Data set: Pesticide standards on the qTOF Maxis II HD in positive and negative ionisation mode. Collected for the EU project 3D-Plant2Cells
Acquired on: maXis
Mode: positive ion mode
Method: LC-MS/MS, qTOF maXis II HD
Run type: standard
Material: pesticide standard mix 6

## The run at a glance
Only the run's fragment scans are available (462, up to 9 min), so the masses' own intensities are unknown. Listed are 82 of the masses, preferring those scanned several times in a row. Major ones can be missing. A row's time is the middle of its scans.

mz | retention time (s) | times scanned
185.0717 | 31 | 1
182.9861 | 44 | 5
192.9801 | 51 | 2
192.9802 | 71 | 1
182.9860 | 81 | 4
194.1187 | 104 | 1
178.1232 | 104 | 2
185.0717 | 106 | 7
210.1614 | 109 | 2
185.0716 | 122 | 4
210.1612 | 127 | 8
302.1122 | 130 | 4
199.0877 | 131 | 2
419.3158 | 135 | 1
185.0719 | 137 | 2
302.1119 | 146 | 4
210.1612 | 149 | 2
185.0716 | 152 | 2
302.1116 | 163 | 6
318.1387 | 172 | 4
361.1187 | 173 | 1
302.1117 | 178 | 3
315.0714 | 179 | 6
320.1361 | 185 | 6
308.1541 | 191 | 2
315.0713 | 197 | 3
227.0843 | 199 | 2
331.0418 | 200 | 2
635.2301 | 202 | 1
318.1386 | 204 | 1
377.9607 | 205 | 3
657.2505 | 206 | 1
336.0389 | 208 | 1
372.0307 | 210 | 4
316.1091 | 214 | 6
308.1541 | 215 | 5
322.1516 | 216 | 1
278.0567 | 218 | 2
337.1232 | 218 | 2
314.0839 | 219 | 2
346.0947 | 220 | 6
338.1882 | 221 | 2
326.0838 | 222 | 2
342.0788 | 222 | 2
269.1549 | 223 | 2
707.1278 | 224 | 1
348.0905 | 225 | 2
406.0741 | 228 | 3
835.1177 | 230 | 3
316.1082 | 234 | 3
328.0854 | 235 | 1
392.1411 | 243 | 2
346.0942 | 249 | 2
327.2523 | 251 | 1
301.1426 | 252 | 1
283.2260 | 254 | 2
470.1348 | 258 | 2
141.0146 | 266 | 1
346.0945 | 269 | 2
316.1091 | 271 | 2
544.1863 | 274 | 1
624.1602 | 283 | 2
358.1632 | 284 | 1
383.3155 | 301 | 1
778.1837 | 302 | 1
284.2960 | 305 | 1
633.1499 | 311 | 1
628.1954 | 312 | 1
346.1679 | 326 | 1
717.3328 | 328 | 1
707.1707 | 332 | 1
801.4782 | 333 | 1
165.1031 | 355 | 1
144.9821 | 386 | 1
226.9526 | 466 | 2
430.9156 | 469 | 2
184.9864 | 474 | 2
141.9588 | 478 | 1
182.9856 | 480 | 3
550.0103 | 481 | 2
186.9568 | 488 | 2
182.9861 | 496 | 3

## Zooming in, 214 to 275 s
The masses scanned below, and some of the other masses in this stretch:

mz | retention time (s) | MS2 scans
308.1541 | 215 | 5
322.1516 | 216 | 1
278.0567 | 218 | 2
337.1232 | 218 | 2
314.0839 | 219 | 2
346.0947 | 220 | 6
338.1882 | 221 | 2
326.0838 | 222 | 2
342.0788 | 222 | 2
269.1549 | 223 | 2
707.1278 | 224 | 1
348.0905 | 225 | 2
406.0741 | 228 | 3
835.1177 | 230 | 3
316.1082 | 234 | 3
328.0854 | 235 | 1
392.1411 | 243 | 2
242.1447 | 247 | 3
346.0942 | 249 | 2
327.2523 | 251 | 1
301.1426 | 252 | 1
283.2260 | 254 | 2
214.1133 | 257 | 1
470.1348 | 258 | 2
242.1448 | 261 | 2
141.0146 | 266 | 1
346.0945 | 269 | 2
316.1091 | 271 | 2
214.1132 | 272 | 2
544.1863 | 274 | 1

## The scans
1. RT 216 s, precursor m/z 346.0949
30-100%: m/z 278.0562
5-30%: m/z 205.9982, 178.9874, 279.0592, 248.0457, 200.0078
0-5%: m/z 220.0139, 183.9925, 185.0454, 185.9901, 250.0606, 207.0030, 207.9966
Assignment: C15H15ClF3N3O, seen as [M+H]+. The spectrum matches Triflumizole, CCCOCC(=Nc1ccc(Cl)cc1C(F)(F)F)n1ccnc1 (MSI level 2).
Peaks:
m/z 178.9874 C7H3ClF3+ (loss of C8H13N3O)
m/z 205.9982 C8H4ClF3N+ (loss of C7H12N2O)
m/z 207.9966 C10H4ClFNO+ (loss of C5H12F2N2)
m/z 220.0139 C9H6ClF3N+ (loss of C6H10N2O)
m/z 248.0457 C11H10ClF3N+ (loss of C4H6N2O)

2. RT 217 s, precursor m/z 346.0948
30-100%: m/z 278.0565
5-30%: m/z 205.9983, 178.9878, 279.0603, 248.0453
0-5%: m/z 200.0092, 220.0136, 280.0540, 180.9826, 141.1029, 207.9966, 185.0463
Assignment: Neutral formula C15H15ClF3N3O ([M+H]+); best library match Triflumizole, SMILES CCCOCC(=Nc1ccc(Cl)cc1C(F)(F)F)n1ccnc1.
Peaks:
m/z 178.9878 C7H3ClF3+ (loss of C8H13N3O)
m/z 200.0092 C6H6ClF3NO+ (loss of C9H10N2)
m/z 205.9983 C8H4ClF3N+ (loss of C7H12N2O)
m/z 207.9966 C10H4ClFNO+ (loss of C5H12F2N2)
m/z 220.0136 C9H6ClF3N+ (loss of C6H10N2O)
m/z 248.0453 C11H10ClF3N+ (loss of C4H6N2O)
m/z 278.0565 C12H12ClF3NO+ (loss of C3H4N2)

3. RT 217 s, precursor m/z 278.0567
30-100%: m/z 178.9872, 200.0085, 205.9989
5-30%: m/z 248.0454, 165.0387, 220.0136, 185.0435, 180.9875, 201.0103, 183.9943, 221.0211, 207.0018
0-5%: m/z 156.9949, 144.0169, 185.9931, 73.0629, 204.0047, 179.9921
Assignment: Mass differences fit CH2O to 248.0454, C6H6 to 200.0085.

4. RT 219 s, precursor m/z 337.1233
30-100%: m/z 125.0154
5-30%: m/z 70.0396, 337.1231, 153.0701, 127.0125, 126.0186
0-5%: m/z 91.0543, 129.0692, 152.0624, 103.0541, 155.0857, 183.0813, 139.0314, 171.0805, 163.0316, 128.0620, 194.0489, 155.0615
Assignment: Neutral formula C19H17ClN4 ([M+H]+); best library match Fenbuconazole, SMILES N#CC(CCc1ccc(Cl)cc1)(Cn1cncn1)c1ccccc1. Belongs to Phenylpropanoids and polyketides / Linear 1,3-diarylpropanoids.
Peaks:
m/z 91.0543 C7H7+ benzyl/tropylium
m/z 103.0541 C8H7+
m/z 125.0154 C7H6Cl+ chlorobenzyl
m/z 139.0314 C8H8Cl+ (loss of C11H10N4)
m/z 153.0701 C12H9+ (loss of C7H9ClN4)
m/z 155.0615 C10H7N2+ (loss of C9H11ClN2)
m/z 155.0857 C12H11+ (loss of C7H7ClN4)
m/z 163.0316 C10H8Cl+ (loss of C9H10N4)
m/z 194.0489 C9H9ClN3+ (loss of C10H9N)
m/z 337.1231 C19H18ClN4+ precursor

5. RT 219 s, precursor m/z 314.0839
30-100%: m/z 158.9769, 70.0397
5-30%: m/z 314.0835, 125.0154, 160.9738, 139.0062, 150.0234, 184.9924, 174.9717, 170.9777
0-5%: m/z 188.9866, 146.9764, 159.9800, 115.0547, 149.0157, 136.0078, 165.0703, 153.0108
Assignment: [M+H]+, C14H17Cl2N3O, c1(Cl)cc(Cl)ccc1C(O)(CCCC)Cn1cncn1, Hexaconazole [level 2]. (Benzene and substituted derivatives).
Peaks:
m/z 115.0547 C9H7+ (loss of C5H11Cl2N3O)
m/z 125.0154 C7H6Cl+ chlorobenzyl
m/z 139.0062 C6H4ClN2+ (loss of C8H14ClNO)
m/z 146.9764 C6H5Cl2+ (loss of C8H13N3O)
m/z 149.0157 C9H6Cl+ (loss of C5H12ClN3O)
m/z 153.0108 C8H6ClO+ (loss of C6H12ClN3)
m/z 158.9769 C7H5Cl2+ (loss of C7H13N3O)
m/z 165.0703 C13H9+
m/z 170.9777 C8H5Cl2+ (loss of C6H13N3O)
m/z 174.9717 C7H5Cl2O+ (loss of C7H13N3)
m/z 184.9924 C9H7Cl2+ (loss of C5H11N3O)
m/z 188.9866 C8H7Cl2O+ (loss of C6H11N3)
m/z 314.0835 C14H18Cl2N3O+ precursor

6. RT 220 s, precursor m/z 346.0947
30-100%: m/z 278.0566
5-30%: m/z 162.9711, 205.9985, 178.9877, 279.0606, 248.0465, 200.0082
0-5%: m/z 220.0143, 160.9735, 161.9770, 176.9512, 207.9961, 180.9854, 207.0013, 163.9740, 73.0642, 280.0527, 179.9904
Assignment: Neutral formula C15H15ClF3N3O ([M+H]+); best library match Triflumizole, SMILES CCCOCC(=Nc1ccc(Cl)cc1C(F)(F)F)n1ccnc1.
Peaks:
m/z 73.0642 C4H9O+
m/z 160.9735 C2HClF3N2O+ (loss of C13H15N)
m/z 178.9877 C7H3ClF3+ (loss of C8H13N3O)
m/z 205.9985 C8H4ClF3N+ (loss of C7H12N2O)
m/z 207.9961 C10H4ClFNO+ (loss of C5H12F2N2)
m/z 220.0143 C9H6ClF3N+ (loss of C6H10N2O)
m/z 248.0465 C11H10ClF3N+ (loss of C4H6N2O)
m/z 278.0566 C12H12ClF3NO+ (loss of C3H4N2)

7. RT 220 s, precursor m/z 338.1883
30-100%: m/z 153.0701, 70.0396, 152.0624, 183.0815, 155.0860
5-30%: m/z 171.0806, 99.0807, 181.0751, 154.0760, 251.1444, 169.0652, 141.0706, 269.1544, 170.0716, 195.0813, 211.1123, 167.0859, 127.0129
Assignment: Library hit: Bitertanol; C20H23N3O2; [M+H]+; CC(C)(C)C(O)C(Oc1ccc(-c2ccccc2)cc1)n1cncn1. (Benzenoids > Phenol ethers).
Peaks:
m/z 99.0807 C6H11O+
m/z 141.0706 C11H9+ (loss of C9H15N3O2)
m/z 152.0624 C12H8+•
m/z 153.0701 C12H9+ (loss of C8H15N3O2)
m/z 155.0860 C12H11+ (loss of C8H13N3O2)
m/z 167.0859 C13H11+ (loss of C7H13N3O2)
m/z 169.0652 C12H9O+ (loss of C8H15N3O)
m/z 170.0716 C10H8N3+ (loss of C10H16O2)
m/z 171.0806 C12H11O+ (loss of C8H13N3O)
m/z 183.0815 C13H11O+ (loss of C7H13N3O)
m/z 195.0813 C14H11O+ (loss of C6H13N3O)
m/z 211.1123 C15H15O+ (loss of C5H9N3O)
m/z 251.1444 C18H19O+ (loss of C2H5N3O)
m/z 269.1544 C18H21O2+ (loss of C2H3N3)

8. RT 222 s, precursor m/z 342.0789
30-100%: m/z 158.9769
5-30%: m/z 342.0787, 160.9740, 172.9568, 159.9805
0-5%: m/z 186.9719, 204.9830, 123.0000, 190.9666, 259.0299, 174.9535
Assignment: Neutral formula C15H17Cl2N3O2 ([M+H]+); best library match Propiconazole, SMILES CCCC1COC(Cn2cncn2)(c2ccc(Cl)cc2Cl)O1. (Benzene and substituted derivatives).
Peaks:
m/z 123.0000 C7H4Cl+
m/z 158.9769 C7H5Cl2+ (loss of C8H13N3O2)
m/z 172.9568 C7H3Cl2O+ (loss of C8H15N3O)
m/z 186.9719 C8H5Cl2O+ (loss of C7H13N3O)
m/z 190.9666 C7H5Cl2O2+ (loss of C8H13N3)
m/z 204.9830 C8H7Cl2O2+ (loss of C7H11N3)
m/z 259.0299 C12H13Cl2O2+ (loss of C3H5N3)
m/z 342.0787 C15H18Cl2N3O2+ precursor

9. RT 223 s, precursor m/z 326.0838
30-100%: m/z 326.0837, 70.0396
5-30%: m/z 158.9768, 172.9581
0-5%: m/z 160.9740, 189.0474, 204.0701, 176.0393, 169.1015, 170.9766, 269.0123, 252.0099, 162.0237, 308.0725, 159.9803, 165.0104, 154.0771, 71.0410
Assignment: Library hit: Diniconazole; C15H17Cl2N3O; [M+H]+; CC(C)(C)C(O)C(=Cc1ccc(Cl)cc1Cl)n1cncn1. Belongs to Phenylpropanoids and polyketides / Cinnamyl alcohols.
Peaks:
m/z 158.9768 C7H5Cl2+ (loss of C8H13N3O)
m/z 165.0104 C9H6ClO+ (loss of C6H12ClN3)
m/z 169.1015 C13H13+ (loss of C2H5Cl2N3O)
m/z 170.9766 C8H5Cl2+ (loss of C7H13N3O)
m/z 189.0474 C12H10Cl+ (loss of C3H8ClN3O)
m/z 252.0099 C11H8Cl2N3+ (loss of C4H10O)
m/z 308.0725 C15H16Cl2N3+ (loss of H2O)
m/z 326.0837 C15H18Cl2N3O+ precursor

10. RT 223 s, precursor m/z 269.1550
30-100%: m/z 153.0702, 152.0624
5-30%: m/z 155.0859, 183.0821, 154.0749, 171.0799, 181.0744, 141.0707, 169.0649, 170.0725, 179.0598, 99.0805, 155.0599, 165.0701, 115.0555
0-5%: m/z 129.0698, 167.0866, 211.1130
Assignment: Composition C18H21O2+; not identified further.
Peaks:
m/z 99.0805 C6H11O+ (loss of C12H10O)
m/z 115.0555 C9H7+ (loss of C9H14O2)
m/z 129.0698 C10H9+ (loss of C8H12O2)
m/z 141.0707 C11H9+ (loss of C7H12O2)
m/z 152.0624 C12H8+•
m/z 153.0702 C12H9+ (loss of C6H12O2)
m/z 155.0859 C12H11+ (loss of C6H10O2)
m/z 165.0701 C13H9+ (loss of C5H12O2)
m/z 167.0866 C13H11+ (loss of C5H10O2)
m/z 169.0649 C12H9O+ (loss of C6H12O)
m/z 171.0799 C12H11O+ (loss of C6H10O)
m/z 211.1130 C15H15O+ (loss of C3H6O)

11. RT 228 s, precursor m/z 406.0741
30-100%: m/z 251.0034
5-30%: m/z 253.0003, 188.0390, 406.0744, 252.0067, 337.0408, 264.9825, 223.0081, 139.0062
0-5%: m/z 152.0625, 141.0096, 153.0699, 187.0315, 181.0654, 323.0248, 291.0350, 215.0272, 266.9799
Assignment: C19H17Cl2N3O3, seen as [M+H]+. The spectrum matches Difenoconazole, c1ncnn1CC1(c2ccc(Oc3ccc(Cl)cc3)cc2Cl)OCC(C)O1 (MSI level 2). Compound class: Benzenoids / Benzene and substituted derivatives.
Peaks:
m/z 139.0062 C6H4ClN2+
m/z 153.0699 C12H9+
m/z 181.0654 C13H9O+
m/z 187.0315 C12H8Cl+
m/z 188.0390 C12H9Cl+•
m/z 215.0272 C13H8ClO+ (loss of C6H10ClN3O2)
m/z 223.0081 C12H9Cl2+ (loss of C7H9N3O3)
m/z 251.0034 C13H9Cl2O+ (loss of C6H9N3O2)
m/z 264.9825 C13H7Cl2O2+ (loss of C6H11N3O)
m/z 406.0744 C19H18Cl2N3O3+ precursor

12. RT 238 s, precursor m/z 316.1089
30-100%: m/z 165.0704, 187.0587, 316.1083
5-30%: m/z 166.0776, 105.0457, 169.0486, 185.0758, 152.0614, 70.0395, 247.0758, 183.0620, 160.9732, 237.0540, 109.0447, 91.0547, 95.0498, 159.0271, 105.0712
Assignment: [M+H]+ of C16H15F2N3Si. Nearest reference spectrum Flusilazole, C[Si](Cn1cncn1)(c1ccc(F)cc1)c1ccc(F)cc1; the fit is partial, so an isomer is as likely.

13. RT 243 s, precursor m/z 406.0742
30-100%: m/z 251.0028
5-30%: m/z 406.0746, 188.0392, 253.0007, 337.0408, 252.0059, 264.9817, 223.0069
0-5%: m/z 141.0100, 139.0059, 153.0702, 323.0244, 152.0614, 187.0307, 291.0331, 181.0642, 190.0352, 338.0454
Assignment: Difenoconazole, C19H17Cl2N3O3, [M+H]+, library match (level 2). SMILES CC1COC(Cn2cncn2)(c2ccc(Oc3ccc(Cl)cc3)cc2Cl)O1. Belongs to Benzenoids > Benzene and substituted derivatives.
Peaks:
m/z 139.0059 C6H4ClN2+
m/z 141.0100 C7H6ClO+
m/z 153.0702 C12H9+
m/z 187.0307 C12H8Cl+
m/z 188.0392 C12H9Cl+•
m/z 251.0028 C13H9Cl2O+ (loss of C6H9N3O2)
m/z 264.9817 C13H7Cl2O2+ (loss of C6H11N3O)
m/z 406.0746 C19H18Cl2N3O3+ precursor

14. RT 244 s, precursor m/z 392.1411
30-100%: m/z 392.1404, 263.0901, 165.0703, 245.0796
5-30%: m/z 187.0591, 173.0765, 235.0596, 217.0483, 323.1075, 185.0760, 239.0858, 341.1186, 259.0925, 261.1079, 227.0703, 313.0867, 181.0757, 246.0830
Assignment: No confident match or formula.

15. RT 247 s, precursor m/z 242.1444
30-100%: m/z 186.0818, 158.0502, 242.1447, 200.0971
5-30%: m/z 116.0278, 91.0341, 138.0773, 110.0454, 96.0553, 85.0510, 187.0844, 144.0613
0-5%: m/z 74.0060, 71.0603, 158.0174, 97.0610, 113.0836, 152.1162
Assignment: Tentatively Terbutryn, CCNc1nc(NC(C)(C)C)nc(SC)n1 (C10H19N5S, [M+H]+). Class: Triazines.
Peaks:
m/z 74.0060 C2H4NS+ (loss of C8H16N4)
m/z 96.0553 C4H6N3+ (loss of C6H14N2S)
m/z 116.0278 C3H6N3S+ (loss of C7H14N2)
m/z 138.0773 C5H8N5+ (loss of C5H12S)
m/z 186.0818 C6H12N5S+ (loss of C4H8)
m/z 200.0971 C7H14N5S+ (loss of C3H6)
m/z 242.1447 C10H20N5S+ precursor
Possible structures for C10H19N5S [M+H]+ (probability):
Terbutryn, CCNc1nc(NC(C)(C)C)nc(SC)n1: 0.69
Prometryn, CSc1nc(NC(C)C)nc(NC(C)C)n1: 0.19
none of these: 0.12

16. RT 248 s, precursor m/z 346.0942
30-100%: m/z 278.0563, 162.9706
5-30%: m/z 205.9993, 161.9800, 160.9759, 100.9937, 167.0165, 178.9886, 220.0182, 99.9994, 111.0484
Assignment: [M+H]+ of C15H15ClF3N3O, probably Triflumizole, CCCOCC(=Nc1ccc(Cl)cc1C(F)(F)F)n1ccnc1. Class: Benzene and substituted derivatives.
Peaks:
m/z 99.9994 C4F2N+
m/z 205.9993 C8H4ClF3N+ (loss of C7H12N2O)
m/z 278.0563 C12H12ClF3NO+ (loss of C3H4N2)
Possible structures for C15H15ClF3N3O [M+H]+ (probability):
Triflumizole, CCCOCC(=Nc1ccc(Cl)cc1C(F)(F)F)n1ccnc1: 0.89
none of these: 0.11

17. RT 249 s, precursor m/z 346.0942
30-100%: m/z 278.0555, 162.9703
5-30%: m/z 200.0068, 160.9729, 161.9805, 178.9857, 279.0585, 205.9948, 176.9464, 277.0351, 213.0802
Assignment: [M+H]+ of Triflumizole (C15H15ClF3N3O); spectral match. CCCOCC(=Nc1ccc(Cl)cc1C(F)(F)F)n1ccnc1.
Peaks:
m/z 160.9729 C2HClF3N2O+ (loss of C13H15N)
m/z 200.0068 C7HF3N3O+ (loss of C8H15Cl)

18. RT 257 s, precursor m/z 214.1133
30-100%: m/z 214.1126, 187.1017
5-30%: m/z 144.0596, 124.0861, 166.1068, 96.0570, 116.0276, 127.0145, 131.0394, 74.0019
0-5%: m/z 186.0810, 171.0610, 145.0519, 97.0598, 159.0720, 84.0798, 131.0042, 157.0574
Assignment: Tentative composition C8H16N5S+. The call may need more than this one scan.
Peaks:
m/z 116.0276 C3H6N3S+ (loss of C5H10N2)
m/z 144.0596 C5H10N3S+ (loss of C3H6N2)
m/z 186.0810 C6H12N5S+ (loss of C2H4)
m/z 187.1017 C7H15N4S+ (loss of HCN)
m/z 214.1126 C8H16N5S+ precursor
Possible structures for C8H15N5S [M+H]+ (probability):
Simetryn, CCNc1nc(NCC)nc(SC)n1: 0.50
none of these: 0.50

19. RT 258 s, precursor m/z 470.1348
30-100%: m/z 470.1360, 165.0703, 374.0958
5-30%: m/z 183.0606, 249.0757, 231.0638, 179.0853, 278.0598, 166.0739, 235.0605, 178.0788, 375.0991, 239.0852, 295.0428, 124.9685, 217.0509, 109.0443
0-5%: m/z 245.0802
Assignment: No annotation.

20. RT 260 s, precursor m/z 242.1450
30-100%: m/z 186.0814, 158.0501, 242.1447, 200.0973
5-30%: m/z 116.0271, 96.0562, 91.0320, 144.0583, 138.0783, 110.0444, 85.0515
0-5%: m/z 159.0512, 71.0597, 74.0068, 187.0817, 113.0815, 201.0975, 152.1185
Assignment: Tentatively Terbutryn, CCNc1nc(NC(C)(C)C)nc(SC)n1 (C10H19N5S, [M+H]+). Class: Triazines.
Peaks:
m/z 71.0597 C3H7N2+ (loss of C7H13N3S)
m/z 91.0320 C2H7N2S+ (loss of C8H13N3)
m/z 96.0562 C4H6N3+ (loss of C6H14N2S)
m/z 116.0271 C3H6N3S+ (loss of C7H14N2)
m/z 138.0783 C5H8N5+ (loss of C5H12S)
m/z 186.0814 C6H12N5S+ (loss of C4H8)
m/z 200.0973 C7H14N5S+ (loss of C3H6)
m/z 242.1447 C10H20N5S+ precursor
Possible structures for C10H19N5S [M+H]+ (probability):
Terbutryn, CCNc1nc(NC(C)(C)C)nc(SC)n1: 0.69
Prometryn, CSc1nc(NC(C)C)nc(NC(C)C)n1: 0.19
none of these: 0.12

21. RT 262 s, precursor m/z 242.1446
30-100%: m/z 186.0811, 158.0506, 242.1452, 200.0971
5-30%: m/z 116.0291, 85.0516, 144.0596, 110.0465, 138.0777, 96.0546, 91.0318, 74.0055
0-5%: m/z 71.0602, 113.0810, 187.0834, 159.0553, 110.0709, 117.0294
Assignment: Tentatively Terbutryn, CCNc1nc(NC(C)(C)C)nc(SC)n1 (C10H19N5S, [M+H]+). Class: Triazines.
Peaks:
m/z 74.0055 C2H4NS+ (loss of C8H16N4)
m/z 91.0318 C2H7N2S+ (loss of C8H13N3)
m/z 138.0777 C5H8N5+ (loss of C5H12S)
m/z 144.0596 C5H10N3S+ (loss of C5H10N2)
m/z 186.0811 C6H12N5S+ (loss of C4H8)
m/z 200.0971 C7H14N5S+ (loss of C3H6)
m/z 242.1452 C10H20N5S+ precursor
Possible structures for C10H19N5S [M+H]+ (probability):
Terbutryn, CCNc1nc(NC(C)(C)C)nc(SC)n1: 0.69
Prometryn, CSc1nc(NC(C)C)nc(NC(C)C)n1: 0.19
none of these: 0.12

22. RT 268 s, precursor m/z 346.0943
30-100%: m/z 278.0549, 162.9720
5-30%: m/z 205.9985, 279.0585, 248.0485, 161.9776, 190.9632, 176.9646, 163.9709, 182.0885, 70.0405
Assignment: [M+H]+ of C15H15ClF3N3O, probably Triflumizole, CCCOCC(=Nc1ccc(Cl)cc1C(F)(F)F)n1ccnc1. Class: Benzene and substituted derivatives.
Peaks:
m/z 205.9985 C8H4ClF3N+ (loss of C7H12N2O)
m/z 278.0549 C15H11ClF2N+
Possible structures for C15H15ClF3N3O [M+H]+ (probability):
Triflumizole, CCCOCC(=Nc1ccc(Cl)cc1C(F)(F)F)n1ccnc1: 0.88
none of these: 0.12

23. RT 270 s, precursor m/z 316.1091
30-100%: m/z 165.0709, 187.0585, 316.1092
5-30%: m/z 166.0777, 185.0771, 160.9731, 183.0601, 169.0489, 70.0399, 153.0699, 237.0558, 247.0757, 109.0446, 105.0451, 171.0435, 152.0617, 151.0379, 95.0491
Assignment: By mass alone: 165.0709 C13H9+, 105.0451 C6H5N2+, 70.0399 C2H4N3+.

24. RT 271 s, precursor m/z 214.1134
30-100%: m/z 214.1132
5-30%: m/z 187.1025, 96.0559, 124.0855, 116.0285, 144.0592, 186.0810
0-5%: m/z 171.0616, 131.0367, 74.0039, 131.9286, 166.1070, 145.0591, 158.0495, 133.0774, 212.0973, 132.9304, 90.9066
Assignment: Tentative composition C8H16N5S+. The call may need more than this one scan.
Peaks:
m/z 96.0559 C4H6N3+ (loss of C4H10N2S)
m/z 116.0285 C3H6N3S+ (loss of C5H10N2)
m/z 144.0592 C5H10N3S+ (loss of C3H6N2)
m/z 186.0810 C6H12N5S+ (loss of C2H4)
m/z 187.1025 C7H15N4S+ (loss of HCN)
m/z 214.1132 C8H16N5S+ precursor
Possible structures for C8H15N5S [M+H]+ (probability):
Simetryn, CCNc1nc(NCC)nc(SC)n1: 0.50
none of these: 0.50

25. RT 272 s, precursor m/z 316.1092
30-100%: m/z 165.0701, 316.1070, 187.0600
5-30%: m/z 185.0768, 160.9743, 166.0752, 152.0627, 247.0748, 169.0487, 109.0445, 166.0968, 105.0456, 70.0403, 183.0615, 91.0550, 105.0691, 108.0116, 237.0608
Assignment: By mass alone: 105.0456 C6H5N2+, 91.0550 C7H7+, 70.0403 C2H4N3+.

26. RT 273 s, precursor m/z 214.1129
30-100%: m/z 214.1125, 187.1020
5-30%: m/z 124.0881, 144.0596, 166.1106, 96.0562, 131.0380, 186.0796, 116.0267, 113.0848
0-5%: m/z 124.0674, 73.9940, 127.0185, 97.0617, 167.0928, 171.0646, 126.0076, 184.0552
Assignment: Tentatively Simetryn, CCNc1nc(NCC)nc(SC)n1 (C8H15N5S, [M+H]+). The call may need more than this one scan.
Peaks:
m/z 96.0562 C4H6N3+ (loss of C4H10N2S)
m/z 124.0881 C6H10N3+ (loss of C2H6N2S)
m/z 144.0596 C5H10N3S+ (loss of C3H6N2)
m/z 187.1020 C7H15N4S+ (loss of HCN)
m/z 214.1125 C8H16N5S+ precursor
Possible structures for C8H15N5S [M+H]+ (probability):
Simetryn, CCNc1nc(NCC)nc(SC)n1: 0.58
none of these: 0.42

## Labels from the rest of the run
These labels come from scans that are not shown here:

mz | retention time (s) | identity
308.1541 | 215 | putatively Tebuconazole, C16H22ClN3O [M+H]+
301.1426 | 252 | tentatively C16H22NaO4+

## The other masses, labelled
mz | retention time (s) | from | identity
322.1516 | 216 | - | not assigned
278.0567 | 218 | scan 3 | not assigned
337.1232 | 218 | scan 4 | putatively Fenbuconazole, C19H17ClN4 [M+H]+
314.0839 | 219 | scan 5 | putatively Hexaconazole, C14H17Cl2N3O [M+H]+
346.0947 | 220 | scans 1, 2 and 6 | putatively Triflumizole, C15H15ClF3N3O [M+H]+
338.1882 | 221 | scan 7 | putatively Bitertanol, C20H23N3O2 [M+H]+
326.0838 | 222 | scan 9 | putatively Diniconazole, C15H17Cl2N3O [M+H]+
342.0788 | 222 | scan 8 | putatively Propiconazole, C15H17Cl2N3O2 [M+H]+
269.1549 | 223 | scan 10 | C18H21O2+
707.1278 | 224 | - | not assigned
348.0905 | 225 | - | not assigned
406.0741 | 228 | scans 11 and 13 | putatively Difenoconazole, C19H17Cl2N3O3 [M+H]+
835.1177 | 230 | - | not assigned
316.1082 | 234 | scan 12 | tentatively Flusilazole or an isomer, C16H15F2N3Si [M+H]+
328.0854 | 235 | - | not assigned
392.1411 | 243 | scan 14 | not assigned
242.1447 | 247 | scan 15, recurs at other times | tentatively Terbutryn, C10H19N5S [M+H]+ (perhaps background, or a peak's tail)
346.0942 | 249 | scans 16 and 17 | likely Triflumizole, C15H15ClF3N3O [M+H]+
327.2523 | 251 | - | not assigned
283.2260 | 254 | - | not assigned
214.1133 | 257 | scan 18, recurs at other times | tentatively C8H16N5S+ (perhaps background, or a peak's tail)
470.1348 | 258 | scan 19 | not assigned
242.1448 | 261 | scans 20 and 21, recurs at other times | tentatively Terbutryn, C10H19N5S [M+H]+ (perhaps background, or a peak's tail)
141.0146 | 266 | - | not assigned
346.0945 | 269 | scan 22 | likely Triflumizole, C15H15ClF3N3O [M+H]+
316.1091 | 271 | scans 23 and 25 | not assigned
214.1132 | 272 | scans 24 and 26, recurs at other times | tentatively Simetryn, C8H15N5S [M+H]+ (perhaps background, or a peak's tail)
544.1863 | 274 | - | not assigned